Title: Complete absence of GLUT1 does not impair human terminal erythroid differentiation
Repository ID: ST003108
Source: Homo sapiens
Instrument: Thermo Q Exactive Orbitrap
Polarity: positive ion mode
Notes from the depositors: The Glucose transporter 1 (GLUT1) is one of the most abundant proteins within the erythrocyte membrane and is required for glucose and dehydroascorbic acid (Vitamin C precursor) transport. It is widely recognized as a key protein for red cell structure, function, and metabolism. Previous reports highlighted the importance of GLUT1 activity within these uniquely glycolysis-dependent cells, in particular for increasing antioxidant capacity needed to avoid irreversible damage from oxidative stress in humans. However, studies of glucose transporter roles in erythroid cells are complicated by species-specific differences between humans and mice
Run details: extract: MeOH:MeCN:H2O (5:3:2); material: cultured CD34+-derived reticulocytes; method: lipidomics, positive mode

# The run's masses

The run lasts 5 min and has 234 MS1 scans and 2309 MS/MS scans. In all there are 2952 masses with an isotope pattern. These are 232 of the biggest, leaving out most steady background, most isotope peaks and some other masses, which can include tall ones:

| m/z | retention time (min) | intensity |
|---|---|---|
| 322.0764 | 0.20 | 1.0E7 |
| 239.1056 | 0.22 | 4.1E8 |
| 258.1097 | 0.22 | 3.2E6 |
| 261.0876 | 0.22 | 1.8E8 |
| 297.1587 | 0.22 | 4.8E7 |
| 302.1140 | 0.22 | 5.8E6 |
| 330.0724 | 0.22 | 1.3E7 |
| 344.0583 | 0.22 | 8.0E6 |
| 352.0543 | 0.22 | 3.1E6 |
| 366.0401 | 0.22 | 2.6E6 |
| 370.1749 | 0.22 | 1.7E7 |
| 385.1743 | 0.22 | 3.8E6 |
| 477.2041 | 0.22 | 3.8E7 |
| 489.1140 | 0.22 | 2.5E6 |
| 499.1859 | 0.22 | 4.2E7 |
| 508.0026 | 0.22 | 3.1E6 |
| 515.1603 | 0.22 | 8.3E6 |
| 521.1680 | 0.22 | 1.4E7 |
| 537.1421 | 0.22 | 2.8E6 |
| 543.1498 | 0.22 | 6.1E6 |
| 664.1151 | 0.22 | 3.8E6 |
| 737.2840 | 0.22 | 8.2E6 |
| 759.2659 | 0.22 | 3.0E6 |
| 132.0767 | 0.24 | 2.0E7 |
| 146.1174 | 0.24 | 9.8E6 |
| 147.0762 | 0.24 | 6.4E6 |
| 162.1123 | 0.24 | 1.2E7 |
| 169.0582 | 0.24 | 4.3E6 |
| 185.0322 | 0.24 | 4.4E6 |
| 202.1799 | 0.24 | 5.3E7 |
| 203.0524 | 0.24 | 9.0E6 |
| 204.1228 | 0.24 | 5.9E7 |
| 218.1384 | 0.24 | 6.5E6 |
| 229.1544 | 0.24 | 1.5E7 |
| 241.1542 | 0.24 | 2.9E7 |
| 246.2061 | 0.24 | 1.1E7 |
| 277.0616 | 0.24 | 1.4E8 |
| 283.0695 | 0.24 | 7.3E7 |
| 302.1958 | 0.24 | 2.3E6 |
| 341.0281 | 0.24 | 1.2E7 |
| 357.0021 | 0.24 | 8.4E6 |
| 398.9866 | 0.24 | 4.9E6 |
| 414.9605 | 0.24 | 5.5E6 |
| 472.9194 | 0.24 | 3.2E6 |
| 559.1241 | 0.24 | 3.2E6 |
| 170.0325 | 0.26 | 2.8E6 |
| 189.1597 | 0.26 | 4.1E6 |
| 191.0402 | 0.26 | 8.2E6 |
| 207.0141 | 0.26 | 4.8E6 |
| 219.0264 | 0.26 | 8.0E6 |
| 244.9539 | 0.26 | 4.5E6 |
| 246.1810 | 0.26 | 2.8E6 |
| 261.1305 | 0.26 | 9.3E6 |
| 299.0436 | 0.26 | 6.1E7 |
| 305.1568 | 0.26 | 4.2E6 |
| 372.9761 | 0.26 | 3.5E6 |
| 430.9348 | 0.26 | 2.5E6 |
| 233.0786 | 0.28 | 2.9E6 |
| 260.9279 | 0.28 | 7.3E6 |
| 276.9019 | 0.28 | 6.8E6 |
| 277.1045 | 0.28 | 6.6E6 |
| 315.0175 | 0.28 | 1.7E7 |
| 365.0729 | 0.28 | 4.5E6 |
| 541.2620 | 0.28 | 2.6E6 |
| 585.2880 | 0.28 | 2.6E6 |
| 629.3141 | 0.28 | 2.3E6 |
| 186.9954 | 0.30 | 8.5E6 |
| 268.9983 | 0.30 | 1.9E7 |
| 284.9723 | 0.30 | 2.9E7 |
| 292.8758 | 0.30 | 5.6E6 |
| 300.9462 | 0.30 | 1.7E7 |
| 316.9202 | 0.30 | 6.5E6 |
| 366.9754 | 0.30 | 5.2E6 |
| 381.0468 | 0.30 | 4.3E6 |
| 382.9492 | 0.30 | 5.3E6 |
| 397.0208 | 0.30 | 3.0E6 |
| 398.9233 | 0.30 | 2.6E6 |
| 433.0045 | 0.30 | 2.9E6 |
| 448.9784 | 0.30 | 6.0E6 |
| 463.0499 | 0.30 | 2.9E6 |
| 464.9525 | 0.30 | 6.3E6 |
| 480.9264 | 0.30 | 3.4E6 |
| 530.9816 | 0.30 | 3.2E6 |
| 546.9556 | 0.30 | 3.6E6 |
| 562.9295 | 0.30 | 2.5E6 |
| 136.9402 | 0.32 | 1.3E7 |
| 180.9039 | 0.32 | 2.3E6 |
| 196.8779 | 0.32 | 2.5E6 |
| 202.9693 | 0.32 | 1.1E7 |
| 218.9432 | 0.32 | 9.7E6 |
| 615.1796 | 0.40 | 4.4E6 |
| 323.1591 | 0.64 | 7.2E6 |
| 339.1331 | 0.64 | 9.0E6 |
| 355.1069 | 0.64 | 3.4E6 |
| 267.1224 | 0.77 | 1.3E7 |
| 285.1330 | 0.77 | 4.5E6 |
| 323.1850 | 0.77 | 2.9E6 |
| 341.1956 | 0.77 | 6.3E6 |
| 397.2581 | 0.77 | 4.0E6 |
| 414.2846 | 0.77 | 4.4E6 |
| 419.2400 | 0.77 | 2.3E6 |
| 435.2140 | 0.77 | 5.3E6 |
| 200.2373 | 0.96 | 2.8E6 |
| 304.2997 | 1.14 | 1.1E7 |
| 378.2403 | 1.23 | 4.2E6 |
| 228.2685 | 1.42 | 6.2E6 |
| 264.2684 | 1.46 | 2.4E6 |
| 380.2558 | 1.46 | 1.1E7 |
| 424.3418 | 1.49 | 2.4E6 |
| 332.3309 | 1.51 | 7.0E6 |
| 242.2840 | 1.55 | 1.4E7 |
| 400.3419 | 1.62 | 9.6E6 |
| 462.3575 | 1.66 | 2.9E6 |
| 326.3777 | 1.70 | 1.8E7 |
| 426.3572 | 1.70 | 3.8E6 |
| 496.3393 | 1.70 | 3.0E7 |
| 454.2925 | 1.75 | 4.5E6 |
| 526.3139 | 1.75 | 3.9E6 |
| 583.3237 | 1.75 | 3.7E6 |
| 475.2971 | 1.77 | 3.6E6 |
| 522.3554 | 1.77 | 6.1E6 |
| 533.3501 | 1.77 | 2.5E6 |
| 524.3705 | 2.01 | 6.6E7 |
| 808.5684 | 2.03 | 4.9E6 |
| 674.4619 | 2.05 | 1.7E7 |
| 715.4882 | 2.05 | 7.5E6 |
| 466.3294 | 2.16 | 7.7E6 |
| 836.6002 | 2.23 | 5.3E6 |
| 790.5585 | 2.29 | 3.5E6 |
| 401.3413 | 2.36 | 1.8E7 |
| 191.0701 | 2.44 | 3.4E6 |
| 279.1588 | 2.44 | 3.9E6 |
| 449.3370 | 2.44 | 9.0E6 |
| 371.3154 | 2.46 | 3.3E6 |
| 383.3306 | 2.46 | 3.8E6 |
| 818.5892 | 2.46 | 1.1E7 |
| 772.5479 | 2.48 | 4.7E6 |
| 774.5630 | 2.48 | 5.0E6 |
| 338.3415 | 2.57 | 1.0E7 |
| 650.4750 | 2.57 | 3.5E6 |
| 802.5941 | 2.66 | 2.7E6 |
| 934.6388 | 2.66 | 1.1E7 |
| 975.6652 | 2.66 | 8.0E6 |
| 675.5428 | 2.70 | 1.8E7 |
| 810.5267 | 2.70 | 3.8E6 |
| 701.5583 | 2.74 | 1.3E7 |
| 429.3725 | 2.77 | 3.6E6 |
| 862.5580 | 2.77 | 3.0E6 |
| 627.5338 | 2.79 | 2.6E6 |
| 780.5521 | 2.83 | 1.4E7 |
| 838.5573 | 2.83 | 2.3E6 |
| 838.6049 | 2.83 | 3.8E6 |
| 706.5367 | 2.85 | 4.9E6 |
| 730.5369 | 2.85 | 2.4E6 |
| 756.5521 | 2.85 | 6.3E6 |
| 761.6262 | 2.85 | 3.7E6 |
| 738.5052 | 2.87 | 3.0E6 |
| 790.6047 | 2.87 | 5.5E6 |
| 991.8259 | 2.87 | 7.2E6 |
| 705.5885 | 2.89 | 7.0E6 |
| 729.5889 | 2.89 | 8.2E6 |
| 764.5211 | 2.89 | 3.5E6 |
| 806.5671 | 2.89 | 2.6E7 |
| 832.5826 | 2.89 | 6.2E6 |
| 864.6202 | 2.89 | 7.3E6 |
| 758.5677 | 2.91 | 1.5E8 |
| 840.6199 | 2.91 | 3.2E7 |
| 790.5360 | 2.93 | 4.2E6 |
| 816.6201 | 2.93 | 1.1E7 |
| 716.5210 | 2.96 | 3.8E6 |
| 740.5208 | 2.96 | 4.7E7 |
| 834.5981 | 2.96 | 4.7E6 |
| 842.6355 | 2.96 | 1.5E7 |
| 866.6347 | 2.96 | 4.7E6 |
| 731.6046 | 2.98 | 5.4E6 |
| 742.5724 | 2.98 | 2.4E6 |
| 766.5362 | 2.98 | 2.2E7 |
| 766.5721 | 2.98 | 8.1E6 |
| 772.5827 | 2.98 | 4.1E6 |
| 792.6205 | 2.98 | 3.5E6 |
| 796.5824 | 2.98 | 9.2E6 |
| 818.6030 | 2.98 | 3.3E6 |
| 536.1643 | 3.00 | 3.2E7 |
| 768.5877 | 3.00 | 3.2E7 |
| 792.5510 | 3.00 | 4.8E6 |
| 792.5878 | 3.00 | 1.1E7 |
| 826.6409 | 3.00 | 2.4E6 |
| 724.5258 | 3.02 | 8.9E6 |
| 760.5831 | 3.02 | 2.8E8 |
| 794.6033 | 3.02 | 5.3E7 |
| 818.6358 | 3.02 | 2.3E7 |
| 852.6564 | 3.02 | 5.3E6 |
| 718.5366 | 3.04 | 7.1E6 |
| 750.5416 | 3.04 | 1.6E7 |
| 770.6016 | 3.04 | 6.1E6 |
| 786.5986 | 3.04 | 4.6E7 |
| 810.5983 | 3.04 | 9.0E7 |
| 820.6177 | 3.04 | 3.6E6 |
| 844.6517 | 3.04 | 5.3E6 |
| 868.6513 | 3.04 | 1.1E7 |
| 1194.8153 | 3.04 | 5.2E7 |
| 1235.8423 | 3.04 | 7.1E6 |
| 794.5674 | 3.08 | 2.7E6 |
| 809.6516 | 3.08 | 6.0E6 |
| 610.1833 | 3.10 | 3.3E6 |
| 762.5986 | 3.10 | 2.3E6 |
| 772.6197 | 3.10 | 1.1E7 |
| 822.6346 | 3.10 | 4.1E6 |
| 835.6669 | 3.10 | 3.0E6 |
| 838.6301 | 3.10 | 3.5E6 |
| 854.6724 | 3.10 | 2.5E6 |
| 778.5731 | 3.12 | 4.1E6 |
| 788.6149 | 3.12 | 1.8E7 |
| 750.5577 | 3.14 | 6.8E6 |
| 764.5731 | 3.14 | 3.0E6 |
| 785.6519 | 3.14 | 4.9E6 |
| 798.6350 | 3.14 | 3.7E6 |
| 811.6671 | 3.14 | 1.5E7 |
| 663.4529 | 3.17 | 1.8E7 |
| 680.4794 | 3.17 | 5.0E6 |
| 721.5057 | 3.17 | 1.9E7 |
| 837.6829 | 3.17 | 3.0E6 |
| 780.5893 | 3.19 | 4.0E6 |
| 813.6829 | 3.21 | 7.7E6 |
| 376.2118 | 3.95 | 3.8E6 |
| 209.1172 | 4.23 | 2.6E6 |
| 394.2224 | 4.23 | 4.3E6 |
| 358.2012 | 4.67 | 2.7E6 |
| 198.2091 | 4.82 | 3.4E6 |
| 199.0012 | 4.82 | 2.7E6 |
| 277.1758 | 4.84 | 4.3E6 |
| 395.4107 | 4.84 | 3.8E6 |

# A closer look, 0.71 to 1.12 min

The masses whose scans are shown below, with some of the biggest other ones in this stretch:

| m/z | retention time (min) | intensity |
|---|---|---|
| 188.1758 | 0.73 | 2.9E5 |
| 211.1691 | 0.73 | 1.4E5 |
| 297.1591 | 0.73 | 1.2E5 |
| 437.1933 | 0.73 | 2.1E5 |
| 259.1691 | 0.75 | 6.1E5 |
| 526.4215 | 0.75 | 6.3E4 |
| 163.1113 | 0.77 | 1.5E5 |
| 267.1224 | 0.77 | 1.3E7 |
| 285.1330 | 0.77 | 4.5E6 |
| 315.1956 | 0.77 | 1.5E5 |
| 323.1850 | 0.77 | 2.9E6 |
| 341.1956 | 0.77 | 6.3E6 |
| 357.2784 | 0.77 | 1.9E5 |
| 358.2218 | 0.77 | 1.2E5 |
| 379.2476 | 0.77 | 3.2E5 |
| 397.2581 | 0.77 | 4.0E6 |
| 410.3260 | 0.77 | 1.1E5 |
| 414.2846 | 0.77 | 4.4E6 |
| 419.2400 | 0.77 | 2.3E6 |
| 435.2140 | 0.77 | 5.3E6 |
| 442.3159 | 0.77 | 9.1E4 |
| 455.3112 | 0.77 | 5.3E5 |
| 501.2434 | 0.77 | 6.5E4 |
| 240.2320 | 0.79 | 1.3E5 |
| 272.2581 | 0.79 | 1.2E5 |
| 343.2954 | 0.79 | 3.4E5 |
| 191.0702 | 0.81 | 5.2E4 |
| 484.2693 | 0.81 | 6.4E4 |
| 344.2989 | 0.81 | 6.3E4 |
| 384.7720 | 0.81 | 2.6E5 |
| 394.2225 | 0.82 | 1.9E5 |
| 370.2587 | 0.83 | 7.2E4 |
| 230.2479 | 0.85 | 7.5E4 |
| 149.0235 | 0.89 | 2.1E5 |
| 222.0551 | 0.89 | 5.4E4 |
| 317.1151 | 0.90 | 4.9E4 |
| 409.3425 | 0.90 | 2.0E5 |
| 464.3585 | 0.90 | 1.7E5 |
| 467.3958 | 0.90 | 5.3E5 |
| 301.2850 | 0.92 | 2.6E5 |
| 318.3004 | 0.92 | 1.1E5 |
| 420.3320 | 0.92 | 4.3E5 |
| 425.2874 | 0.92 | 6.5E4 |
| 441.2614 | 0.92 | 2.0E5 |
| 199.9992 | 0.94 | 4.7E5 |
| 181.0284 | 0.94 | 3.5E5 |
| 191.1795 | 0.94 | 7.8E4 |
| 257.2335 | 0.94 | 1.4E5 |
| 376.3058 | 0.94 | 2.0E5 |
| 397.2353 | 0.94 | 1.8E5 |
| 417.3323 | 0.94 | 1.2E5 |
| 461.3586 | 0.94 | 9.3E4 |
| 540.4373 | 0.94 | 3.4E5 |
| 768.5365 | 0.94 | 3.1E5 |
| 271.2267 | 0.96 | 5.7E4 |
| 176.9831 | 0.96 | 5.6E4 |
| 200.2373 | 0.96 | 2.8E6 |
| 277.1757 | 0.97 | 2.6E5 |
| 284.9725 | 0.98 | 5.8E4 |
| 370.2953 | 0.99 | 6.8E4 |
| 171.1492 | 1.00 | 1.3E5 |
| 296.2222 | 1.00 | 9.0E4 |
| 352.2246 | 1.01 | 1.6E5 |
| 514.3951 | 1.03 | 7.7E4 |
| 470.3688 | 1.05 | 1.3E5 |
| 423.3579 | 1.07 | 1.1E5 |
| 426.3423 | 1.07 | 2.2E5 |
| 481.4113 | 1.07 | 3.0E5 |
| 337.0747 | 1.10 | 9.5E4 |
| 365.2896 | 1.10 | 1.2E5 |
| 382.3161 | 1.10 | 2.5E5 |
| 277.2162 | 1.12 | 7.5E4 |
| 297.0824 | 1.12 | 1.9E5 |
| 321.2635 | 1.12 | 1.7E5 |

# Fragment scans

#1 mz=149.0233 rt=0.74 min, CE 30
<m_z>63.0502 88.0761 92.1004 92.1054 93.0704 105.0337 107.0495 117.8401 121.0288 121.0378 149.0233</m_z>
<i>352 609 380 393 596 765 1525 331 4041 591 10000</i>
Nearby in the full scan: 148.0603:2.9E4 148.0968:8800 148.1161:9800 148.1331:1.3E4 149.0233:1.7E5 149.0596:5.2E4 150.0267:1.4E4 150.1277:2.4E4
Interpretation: Losses from the precursor: CO to 121.0288, CO2 to 105.0337. Ion formula C8H5O3+; adduct and structure open. This scan alone may not settle the call. Estimated probability 0.98.

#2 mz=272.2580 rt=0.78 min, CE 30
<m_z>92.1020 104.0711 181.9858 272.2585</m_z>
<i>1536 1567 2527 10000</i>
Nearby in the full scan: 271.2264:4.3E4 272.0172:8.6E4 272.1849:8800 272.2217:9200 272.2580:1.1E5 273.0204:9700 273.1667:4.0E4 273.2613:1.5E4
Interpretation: Ion formula probably C16H34NO2+. The spectrum may be mixed.

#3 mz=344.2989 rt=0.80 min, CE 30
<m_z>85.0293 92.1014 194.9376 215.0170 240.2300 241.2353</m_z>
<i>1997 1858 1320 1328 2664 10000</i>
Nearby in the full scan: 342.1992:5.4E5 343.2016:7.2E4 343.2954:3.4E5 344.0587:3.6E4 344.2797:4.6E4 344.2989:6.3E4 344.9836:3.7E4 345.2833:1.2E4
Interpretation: Ion formula C19H39N2O3+; adduct and structure open. What was isolated is the M+1 isotope of that ion. The spectrum may be mixed.

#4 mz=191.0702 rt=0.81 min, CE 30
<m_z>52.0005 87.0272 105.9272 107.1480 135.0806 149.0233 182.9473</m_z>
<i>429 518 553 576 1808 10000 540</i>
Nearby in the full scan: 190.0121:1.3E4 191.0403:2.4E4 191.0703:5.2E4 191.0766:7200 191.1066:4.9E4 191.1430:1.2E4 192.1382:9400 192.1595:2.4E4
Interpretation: Losses from the precursor: C3H6 to 149.0233. Fragment formulas: 149.0233 C8H5O3+, 135.0806 C9H11O+. Ion formula probably C11H11O3+. Estimated probability 0.82. The spectrum may be mixed.
Candidates for C11H10O3 [M+H]+, with the chance of each:
- 11% 2-methyl-4-oxo-2,3-dihydrochromene-6-carbaldehyde, CC1CC(=O)c2cc(C=O)ccc2O1
- 89% something else

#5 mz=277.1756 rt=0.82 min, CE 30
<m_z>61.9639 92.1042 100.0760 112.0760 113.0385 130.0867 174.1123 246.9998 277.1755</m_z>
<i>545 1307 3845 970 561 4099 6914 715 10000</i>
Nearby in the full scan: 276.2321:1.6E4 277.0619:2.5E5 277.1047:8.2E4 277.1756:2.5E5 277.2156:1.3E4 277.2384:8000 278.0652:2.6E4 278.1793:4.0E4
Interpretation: Ion formula probably C12H25N2O5+. Estimated probability 0.81. The spectrum may be mixed.

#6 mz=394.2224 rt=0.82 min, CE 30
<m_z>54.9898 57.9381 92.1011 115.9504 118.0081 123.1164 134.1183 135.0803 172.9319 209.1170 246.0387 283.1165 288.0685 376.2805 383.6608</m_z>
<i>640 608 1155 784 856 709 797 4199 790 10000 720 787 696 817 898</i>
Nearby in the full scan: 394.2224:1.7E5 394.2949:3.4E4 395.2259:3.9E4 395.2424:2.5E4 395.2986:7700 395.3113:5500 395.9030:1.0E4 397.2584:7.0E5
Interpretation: Likely Bisphenol A bis(2,3-dihydroxypropyl) ether, CC(C)(c1ccc(OCC(O)CO)cc1)c1ccc(OCC(O)CO)cc1 (C21H28O6, [M+NH4]+). This scan alone may not settle the call. Estimated probability 0.78.
Candidates for C21H28O6 [M+NH4]+, with the chance of each:
- 78% Bisphenol A bis(2,3-dihydroxypropyl) ether, CC(C)(c1ccc(OCC(O)CO)cc1)c1ccc(OCC(O)CO)cc1
- 22% something else

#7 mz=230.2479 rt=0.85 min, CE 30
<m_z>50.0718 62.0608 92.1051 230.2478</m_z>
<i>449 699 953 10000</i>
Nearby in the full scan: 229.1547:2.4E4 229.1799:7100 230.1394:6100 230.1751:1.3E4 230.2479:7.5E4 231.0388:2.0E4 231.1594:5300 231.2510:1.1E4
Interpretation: Ion formula C14H32NO+; adduct and structure open.

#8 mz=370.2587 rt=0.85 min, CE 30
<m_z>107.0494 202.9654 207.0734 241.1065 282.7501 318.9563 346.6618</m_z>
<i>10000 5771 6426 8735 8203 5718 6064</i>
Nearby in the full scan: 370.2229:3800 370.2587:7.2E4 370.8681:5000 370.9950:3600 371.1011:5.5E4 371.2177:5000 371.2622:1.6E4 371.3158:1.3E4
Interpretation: Ion formula probably C20H36NO5+. Much of the strong signal is not assigned to this ion.

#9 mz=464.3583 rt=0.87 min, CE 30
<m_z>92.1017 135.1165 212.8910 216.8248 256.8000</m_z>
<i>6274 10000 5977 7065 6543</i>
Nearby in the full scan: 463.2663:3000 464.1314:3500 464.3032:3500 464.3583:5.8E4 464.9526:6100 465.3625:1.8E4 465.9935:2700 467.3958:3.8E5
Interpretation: Ion formula probably C24H50NO7+. Much of the strong signal is not assigned to this ion.

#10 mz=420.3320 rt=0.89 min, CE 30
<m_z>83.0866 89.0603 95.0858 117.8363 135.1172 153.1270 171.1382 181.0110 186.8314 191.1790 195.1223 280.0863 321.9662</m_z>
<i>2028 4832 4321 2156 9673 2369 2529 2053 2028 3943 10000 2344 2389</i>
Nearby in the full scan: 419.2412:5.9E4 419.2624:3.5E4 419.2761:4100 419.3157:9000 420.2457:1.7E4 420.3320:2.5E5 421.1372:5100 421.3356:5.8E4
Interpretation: Peaks explained: 195.1223 C8H19O5+, 135.1172 C10H15+, 95.0858 C7H11+. Ion formula probably C22H46NO6+. Estimated probability 0.70.
Candidates for C22H42O6 [M+NH4]+, with the chance of each:
- 13% Span 40, CCCCCCCCCCCCCCCC(=O)OCC(O)C1OCC(O)C1O
- 87% something else

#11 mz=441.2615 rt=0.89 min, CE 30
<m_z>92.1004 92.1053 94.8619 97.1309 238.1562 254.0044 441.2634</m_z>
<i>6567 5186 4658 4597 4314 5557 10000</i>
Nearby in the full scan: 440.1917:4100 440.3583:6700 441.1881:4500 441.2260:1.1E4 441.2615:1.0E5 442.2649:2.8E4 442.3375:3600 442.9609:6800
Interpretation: Comes out with scan 10, and the two masses fit one molecule, C22H42O6, as [M+NH4]+ there and [M+K]+ here. So this ion is probably C22H42KO6+.

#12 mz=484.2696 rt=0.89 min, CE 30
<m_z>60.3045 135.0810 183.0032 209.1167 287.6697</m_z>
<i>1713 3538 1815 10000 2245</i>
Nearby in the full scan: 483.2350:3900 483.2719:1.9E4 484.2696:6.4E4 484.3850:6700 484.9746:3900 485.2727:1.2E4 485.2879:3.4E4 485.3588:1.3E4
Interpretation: Ion formula probably C28H38NO6+. This ion alone may not settle the call.

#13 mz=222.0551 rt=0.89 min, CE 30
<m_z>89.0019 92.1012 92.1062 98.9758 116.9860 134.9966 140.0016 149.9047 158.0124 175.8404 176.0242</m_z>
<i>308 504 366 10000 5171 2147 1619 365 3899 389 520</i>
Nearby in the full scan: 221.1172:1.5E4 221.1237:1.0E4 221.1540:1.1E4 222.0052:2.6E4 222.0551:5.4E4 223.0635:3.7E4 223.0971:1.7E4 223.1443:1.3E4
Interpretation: Probably not a sample metabolite as such: calcium adduct ion, CaC8H12N3O2+. Estimated probability 0.70. The spectrum may be mixed.

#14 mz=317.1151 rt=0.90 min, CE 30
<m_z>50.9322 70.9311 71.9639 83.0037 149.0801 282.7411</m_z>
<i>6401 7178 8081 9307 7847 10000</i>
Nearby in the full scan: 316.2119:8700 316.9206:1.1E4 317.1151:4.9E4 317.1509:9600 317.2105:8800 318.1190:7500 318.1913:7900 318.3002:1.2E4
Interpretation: Ion formula C16H22KO4+; adduct and structure open. This ion alone may not settle the call. Much of the strong signal is not assigned to this ion.

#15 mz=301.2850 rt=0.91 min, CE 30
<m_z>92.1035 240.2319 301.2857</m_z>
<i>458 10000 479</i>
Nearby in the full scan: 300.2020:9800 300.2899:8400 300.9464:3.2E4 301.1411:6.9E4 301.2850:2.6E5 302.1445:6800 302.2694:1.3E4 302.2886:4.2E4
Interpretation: C17H37N2O2+; most likely C17H36N2O2 as [M+H]+. No structure assigned.

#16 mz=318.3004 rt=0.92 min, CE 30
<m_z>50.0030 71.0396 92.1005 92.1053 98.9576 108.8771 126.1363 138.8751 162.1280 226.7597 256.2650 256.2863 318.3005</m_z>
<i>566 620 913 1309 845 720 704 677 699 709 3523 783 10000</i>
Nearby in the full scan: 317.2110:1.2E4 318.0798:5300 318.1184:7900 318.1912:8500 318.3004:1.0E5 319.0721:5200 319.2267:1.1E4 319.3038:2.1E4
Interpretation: Ion formula C18H40NO3+; adduct and structure open.

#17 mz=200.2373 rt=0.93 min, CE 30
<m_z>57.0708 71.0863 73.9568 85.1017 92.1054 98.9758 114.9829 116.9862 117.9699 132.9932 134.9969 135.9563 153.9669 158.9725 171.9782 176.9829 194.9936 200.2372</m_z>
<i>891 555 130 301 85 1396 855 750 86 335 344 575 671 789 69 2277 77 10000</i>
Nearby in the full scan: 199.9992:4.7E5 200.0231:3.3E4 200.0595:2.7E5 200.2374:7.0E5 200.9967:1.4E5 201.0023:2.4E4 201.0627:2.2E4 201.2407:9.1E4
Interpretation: Peaks explained: 85.1017 C6H13+, 71.0863 C5H11+, 57.0708 C4H9+. Ion formula probably C13H30N+. The spectrum may be mixed.

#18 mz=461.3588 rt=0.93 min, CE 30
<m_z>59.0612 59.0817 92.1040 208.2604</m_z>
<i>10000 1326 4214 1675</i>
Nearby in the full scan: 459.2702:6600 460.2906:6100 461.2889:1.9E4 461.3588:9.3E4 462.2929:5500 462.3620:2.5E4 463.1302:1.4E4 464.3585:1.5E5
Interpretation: Ion formula probably C24H49N2O6+. This ion alone may not settle the call. Estimated probability 0.63.

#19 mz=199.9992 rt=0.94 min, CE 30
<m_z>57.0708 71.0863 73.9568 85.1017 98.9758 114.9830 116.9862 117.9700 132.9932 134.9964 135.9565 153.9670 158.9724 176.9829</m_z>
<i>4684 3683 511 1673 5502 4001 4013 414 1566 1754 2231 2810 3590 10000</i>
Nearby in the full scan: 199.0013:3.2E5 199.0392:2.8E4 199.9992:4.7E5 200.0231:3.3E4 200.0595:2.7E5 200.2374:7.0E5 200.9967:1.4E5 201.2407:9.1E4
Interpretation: Reads as inorganic or metal-containing ion. Estimated probability 0.80. The spectrum may be mixed.

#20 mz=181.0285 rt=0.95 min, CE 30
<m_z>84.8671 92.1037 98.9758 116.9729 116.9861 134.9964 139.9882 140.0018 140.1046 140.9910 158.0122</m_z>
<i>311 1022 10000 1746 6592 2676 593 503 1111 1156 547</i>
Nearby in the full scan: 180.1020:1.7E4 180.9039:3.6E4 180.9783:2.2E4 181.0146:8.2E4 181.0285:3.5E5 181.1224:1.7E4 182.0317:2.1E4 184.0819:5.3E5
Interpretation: Reads as inorganic or metal-containing ion. Estimated probability 0.80.

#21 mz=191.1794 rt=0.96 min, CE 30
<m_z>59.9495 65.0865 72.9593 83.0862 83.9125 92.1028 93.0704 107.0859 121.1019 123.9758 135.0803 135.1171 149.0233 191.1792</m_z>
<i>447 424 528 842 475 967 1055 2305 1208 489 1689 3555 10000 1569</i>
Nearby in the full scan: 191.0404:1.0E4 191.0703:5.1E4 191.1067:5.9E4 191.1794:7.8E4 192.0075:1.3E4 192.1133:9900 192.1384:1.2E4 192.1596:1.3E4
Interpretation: Losses from the precursor: C4H8 to 135.1171. Ion formula probably C14H23+. This spectrum alone may not be enough to confirm it. The spectrum may be mixed.

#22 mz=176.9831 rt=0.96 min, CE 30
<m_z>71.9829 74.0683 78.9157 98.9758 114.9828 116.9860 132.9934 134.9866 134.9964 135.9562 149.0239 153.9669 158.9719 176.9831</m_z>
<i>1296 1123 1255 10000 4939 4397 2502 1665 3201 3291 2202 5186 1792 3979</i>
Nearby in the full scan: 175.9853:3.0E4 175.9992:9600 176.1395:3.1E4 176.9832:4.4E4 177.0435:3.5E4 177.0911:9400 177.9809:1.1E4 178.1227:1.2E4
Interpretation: Reads as inorganic or metal-containing ion. Estimated probability 0.80. The spectrum may be mixed.

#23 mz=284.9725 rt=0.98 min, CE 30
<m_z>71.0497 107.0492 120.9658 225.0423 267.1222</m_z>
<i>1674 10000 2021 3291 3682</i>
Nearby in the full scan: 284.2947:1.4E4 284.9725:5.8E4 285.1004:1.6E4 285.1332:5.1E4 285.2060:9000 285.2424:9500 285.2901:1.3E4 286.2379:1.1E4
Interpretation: Probably not a sample metabolite as such: salt cluster ion, C6H9O6Na3K+. This scan alone may not settle the call. Estimated probability 0.92. The spectrum may be mixed.

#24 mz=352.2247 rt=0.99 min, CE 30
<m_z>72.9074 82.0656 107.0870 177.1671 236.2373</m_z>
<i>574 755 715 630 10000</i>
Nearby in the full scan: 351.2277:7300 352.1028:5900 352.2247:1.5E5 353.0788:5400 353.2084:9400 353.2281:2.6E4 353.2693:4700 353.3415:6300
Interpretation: Ion formula C16H35NO5P+; adduct and structure open. Much of the strong signal is not assigned to this ion.

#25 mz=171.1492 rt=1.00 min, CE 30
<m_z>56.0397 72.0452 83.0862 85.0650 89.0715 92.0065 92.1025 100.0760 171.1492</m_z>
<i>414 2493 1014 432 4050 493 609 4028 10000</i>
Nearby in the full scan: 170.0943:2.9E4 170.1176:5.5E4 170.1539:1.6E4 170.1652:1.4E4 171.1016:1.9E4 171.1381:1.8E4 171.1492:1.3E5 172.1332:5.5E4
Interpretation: Assigned product ions: 100.0760 C5H10NO+, 89.0715 C3H9N2O+, 85.0650 C5H9O+, 83.0862 C6H11+, 72.0452 C3H6NO+. Ion formula C9H19N2O+; adduct and structure open. Possibly formed in the source. Estimated probability 1.00.

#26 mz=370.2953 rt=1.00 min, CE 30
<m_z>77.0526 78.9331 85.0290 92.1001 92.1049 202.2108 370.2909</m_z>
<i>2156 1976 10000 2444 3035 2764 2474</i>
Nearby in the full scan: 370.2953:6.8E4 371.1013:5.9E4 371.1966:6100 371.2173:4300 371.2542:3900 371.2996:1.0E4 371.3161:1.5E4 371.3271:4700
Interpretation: Ion formula probably C21H40NO4+.

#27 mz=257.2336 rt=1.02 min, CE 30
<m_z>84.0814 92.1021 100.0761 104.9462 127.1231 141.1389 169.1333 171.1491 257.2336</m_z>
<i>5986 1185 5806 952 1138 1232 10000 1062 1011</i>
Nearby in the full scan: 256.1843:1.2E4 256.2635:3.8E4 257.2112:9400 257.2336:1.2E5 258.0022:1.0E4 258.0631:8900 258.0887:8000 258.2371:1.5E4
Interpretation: Assigned product ions: 169.1333 C9H17N2O+, 84.0814 C5H10N+. C13H29N4O+; most likely C13H28N4O as [M+H]+. No structure assigned. Estimated probability 0.73.

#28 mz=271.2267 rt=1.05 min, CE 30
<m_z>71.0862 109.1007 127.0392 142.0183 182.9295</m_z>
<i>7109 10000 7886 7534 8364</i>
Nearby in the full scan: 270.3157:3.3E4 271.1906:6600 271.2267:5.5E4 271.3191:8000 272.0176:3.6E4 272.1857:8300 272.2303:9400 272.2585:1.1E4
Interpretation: Peaks explained: 109.1007 C8H13+, 71.0862 C5H11+. Ion formula probably C16H31O3+.

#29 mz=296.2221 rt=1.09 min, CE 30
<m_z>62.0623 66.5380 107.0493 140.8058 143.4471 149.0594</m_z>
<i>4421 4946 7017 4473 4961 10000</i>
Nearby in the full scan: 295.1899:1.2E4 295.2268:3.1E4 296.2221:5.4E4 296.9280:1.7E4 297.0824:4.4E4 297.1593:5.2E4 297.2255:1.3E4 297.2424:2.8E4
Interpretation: Assigned product ions: 149.0594 C9H9O2+, 107.0493 C7H7O+. Ion formula probably C17H30NO3+. Much of the strong signal is not assigned to this ion.

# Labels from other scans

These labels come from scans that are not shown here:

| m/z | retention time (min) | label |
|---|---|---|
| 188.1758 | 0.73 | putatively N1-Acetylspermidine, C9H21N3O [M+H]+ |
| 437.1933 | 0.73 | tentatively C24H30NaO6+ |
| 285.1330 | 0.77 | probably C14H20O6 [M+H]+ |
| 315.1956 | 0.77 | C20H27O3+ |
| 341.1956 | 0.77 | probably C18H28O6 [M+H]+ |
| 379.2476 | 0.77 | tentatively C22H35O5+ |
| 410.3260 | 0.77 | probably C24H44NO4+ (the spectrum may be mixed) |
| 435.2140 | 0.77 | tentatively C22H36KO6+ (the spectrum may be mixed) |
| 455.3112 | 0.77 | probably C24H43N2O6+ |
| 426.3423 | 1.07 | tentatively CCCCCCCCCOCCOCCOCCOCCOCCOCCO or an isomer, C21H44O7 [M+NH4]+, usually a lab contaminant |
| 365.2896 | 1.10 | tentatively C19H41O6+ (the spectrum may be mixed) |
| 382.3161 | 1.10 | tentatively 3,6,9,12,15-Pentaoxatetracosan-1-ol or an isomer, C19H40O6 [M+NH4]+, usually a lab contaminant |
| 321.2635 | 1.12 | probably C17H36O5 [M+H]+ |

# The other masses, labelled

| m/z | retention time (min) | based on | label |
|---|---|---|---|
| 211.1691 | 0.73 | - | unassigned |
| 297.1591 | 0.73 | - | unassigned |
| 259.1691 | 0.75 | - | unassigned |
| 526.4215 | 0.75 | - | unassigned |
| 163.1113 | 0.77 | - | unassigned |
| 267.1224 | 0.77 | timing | probably [M+H-H2O]+ of the molecule that gives 285.1330 (C14H20O6) |
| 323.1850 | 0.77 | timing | probably [M+H-H2O]+ of the molecule that gives 341.1956 (C18H28O6) |
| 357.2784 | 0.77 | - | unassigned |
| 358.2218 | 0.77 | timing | probably [M+NH4]+ of the molecule that gives 341.1956 (C18H28O6) |
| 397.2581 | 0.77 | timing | probably [M+H]+ of the molecule that gives 435.2140 (tentatively C22H36O6) |
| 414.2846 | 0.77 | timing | probably [M+NH4]+ of the molecule that gives 435.2140 (tentatively C22H36O6) |
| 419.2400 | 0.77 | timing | probably [M+Na]+ of the molecule that gives 435.2140 (tentatively C22H36O6) |
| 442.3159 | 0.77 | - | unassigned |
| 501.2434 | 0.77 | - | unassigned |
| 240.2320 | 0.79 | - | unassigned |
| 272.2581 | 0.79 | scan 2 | tentatively C16H34NO2+ (the spectrum may be mixed) |
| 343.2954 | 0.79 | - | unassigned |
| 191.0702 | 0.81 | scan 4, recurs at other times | tentatively C11H11O3+ (the spectrum may be mixed) (perhaps background, or a peak's tail) |
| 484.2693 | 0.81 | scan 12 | tentatively C28H38NO6+ |
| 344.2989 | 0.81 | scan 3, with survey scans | probably an isotope peak of 343.2954 |
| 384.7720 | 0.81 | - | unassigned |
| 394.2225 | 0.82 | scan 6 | likely Bisphenol A bis(2,3-dihydroxypropyl) ether, C21H28O6 [M+NH4]+, usually a lab contaminant |
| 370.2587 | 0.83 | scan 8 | tentatively C20H36NO5+ (the spectrum may be mixed) |
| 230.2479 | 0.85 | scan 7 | probably C14H32NO+ |
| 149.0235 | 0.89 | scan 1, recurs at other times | probably C8H5O3+ (perhaps background, or a peak's tail) |
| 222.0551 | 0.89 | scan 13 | probably a calcium adduct ion |
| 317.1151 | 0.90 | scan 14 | probably C16H22KO4+ (the spectrum may be mixed) |
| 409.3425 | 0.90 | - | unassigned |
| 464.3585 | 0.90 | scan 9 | tentatively C24H50NO7+ (the spectrum may be mixed) |
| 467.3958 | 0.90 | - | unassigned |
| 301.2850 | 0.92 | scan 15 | probably C17H36N2O2 [M+H]+ |
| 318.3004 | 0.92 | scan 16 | probably C18H40NO3+ |
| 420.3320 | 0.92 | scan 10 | tentatively C22H46NO6+, which with 425.2874 and 441.2614 fits [M+NH4]+ of C22H42O6 |
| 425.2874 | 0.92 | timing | probably [M+Na]+ of the molecule that gives 420.3320 (tentatively C22H42O6) |
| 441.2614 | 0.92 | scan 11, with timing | probably [M+K]+ of the molecule that gives 420.3320 (tentatively C22H42O6) |
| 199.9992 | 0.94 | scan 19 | probably an inorganic or metal-containing ion |
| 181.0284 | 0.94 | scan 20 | probably an inorganic or metal-containing ion |
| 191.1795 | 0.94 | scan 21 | tentatively C14H23+ (the spectrum may be mixed) |
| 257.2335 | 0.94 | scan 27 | probably C13H28N4O [M+H]+ |
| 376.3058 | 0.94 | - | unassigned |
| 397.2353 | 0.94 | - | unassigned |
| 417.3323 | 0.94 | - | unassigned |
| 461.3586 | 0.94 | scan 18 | tentatively C24H49N2O6+ |
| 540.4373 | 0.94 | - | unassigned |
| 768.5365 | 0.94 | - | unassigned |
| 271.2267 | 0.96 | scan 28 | tentatively C16H31O3+ |
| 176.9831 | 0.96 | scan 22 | probably an inorganic or metal-containing ion |
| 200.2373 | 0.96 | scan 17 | tentatively C13H30N+ (the spectrum may be mixed) |
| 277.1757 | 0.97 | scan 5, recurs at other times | tentatively C12H25N2O5+ (the spectrum may be mixed) (perhaps background, or a peak's tail) |
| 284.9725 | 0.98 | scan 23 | probably a salt cluster ion |
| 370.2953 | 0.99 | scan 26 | tentatively C21H40NO4+ |
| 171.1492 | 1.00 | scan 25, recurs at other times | C9H19N2O+ (perhaps background, or a peak's tail) |
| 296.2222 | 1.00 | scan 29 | tentatively C17H30NO3+ (the spectrum may be mixed) |
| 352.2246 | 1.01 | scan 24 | probably C16H35NO5P+ (the spectrum may be mixed) |
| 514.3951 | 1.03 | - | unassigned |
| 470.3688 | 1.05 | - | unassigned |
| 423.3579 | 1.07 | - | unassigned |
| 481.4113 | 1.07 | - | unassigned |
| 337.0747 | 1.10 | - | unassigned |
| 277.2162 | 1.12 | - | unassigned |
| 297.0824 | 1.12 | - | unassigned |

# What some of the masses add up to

- At 0.77 min, 3 masses probably come from one molecule, C18H28O6: 341.1956 [M+H]+, 358.2218 [M+NH4]+ and 323.1850 [M+H-H2O]+.
- At 0.77 min, 2 masses probably come from one molecule, C14H20O6: 285.1330 [M+H]+ and 267.1224 [M+H-H2O]+.
- At 0.77 min, 4 masses probably come from one molecule, C22H36O6: 435.2140 [M+K]+, 397.2581 [M+H]+, 419.2400 [M+Na]+ and 414.2846 [M+NH4]+.
- At 0.92 min, 3 masses probably come from one molecule, C22H42O6: 420.3320 [M+NH4]+, 425.2874 [M+Na]+ and 441.2614 [M+K]+.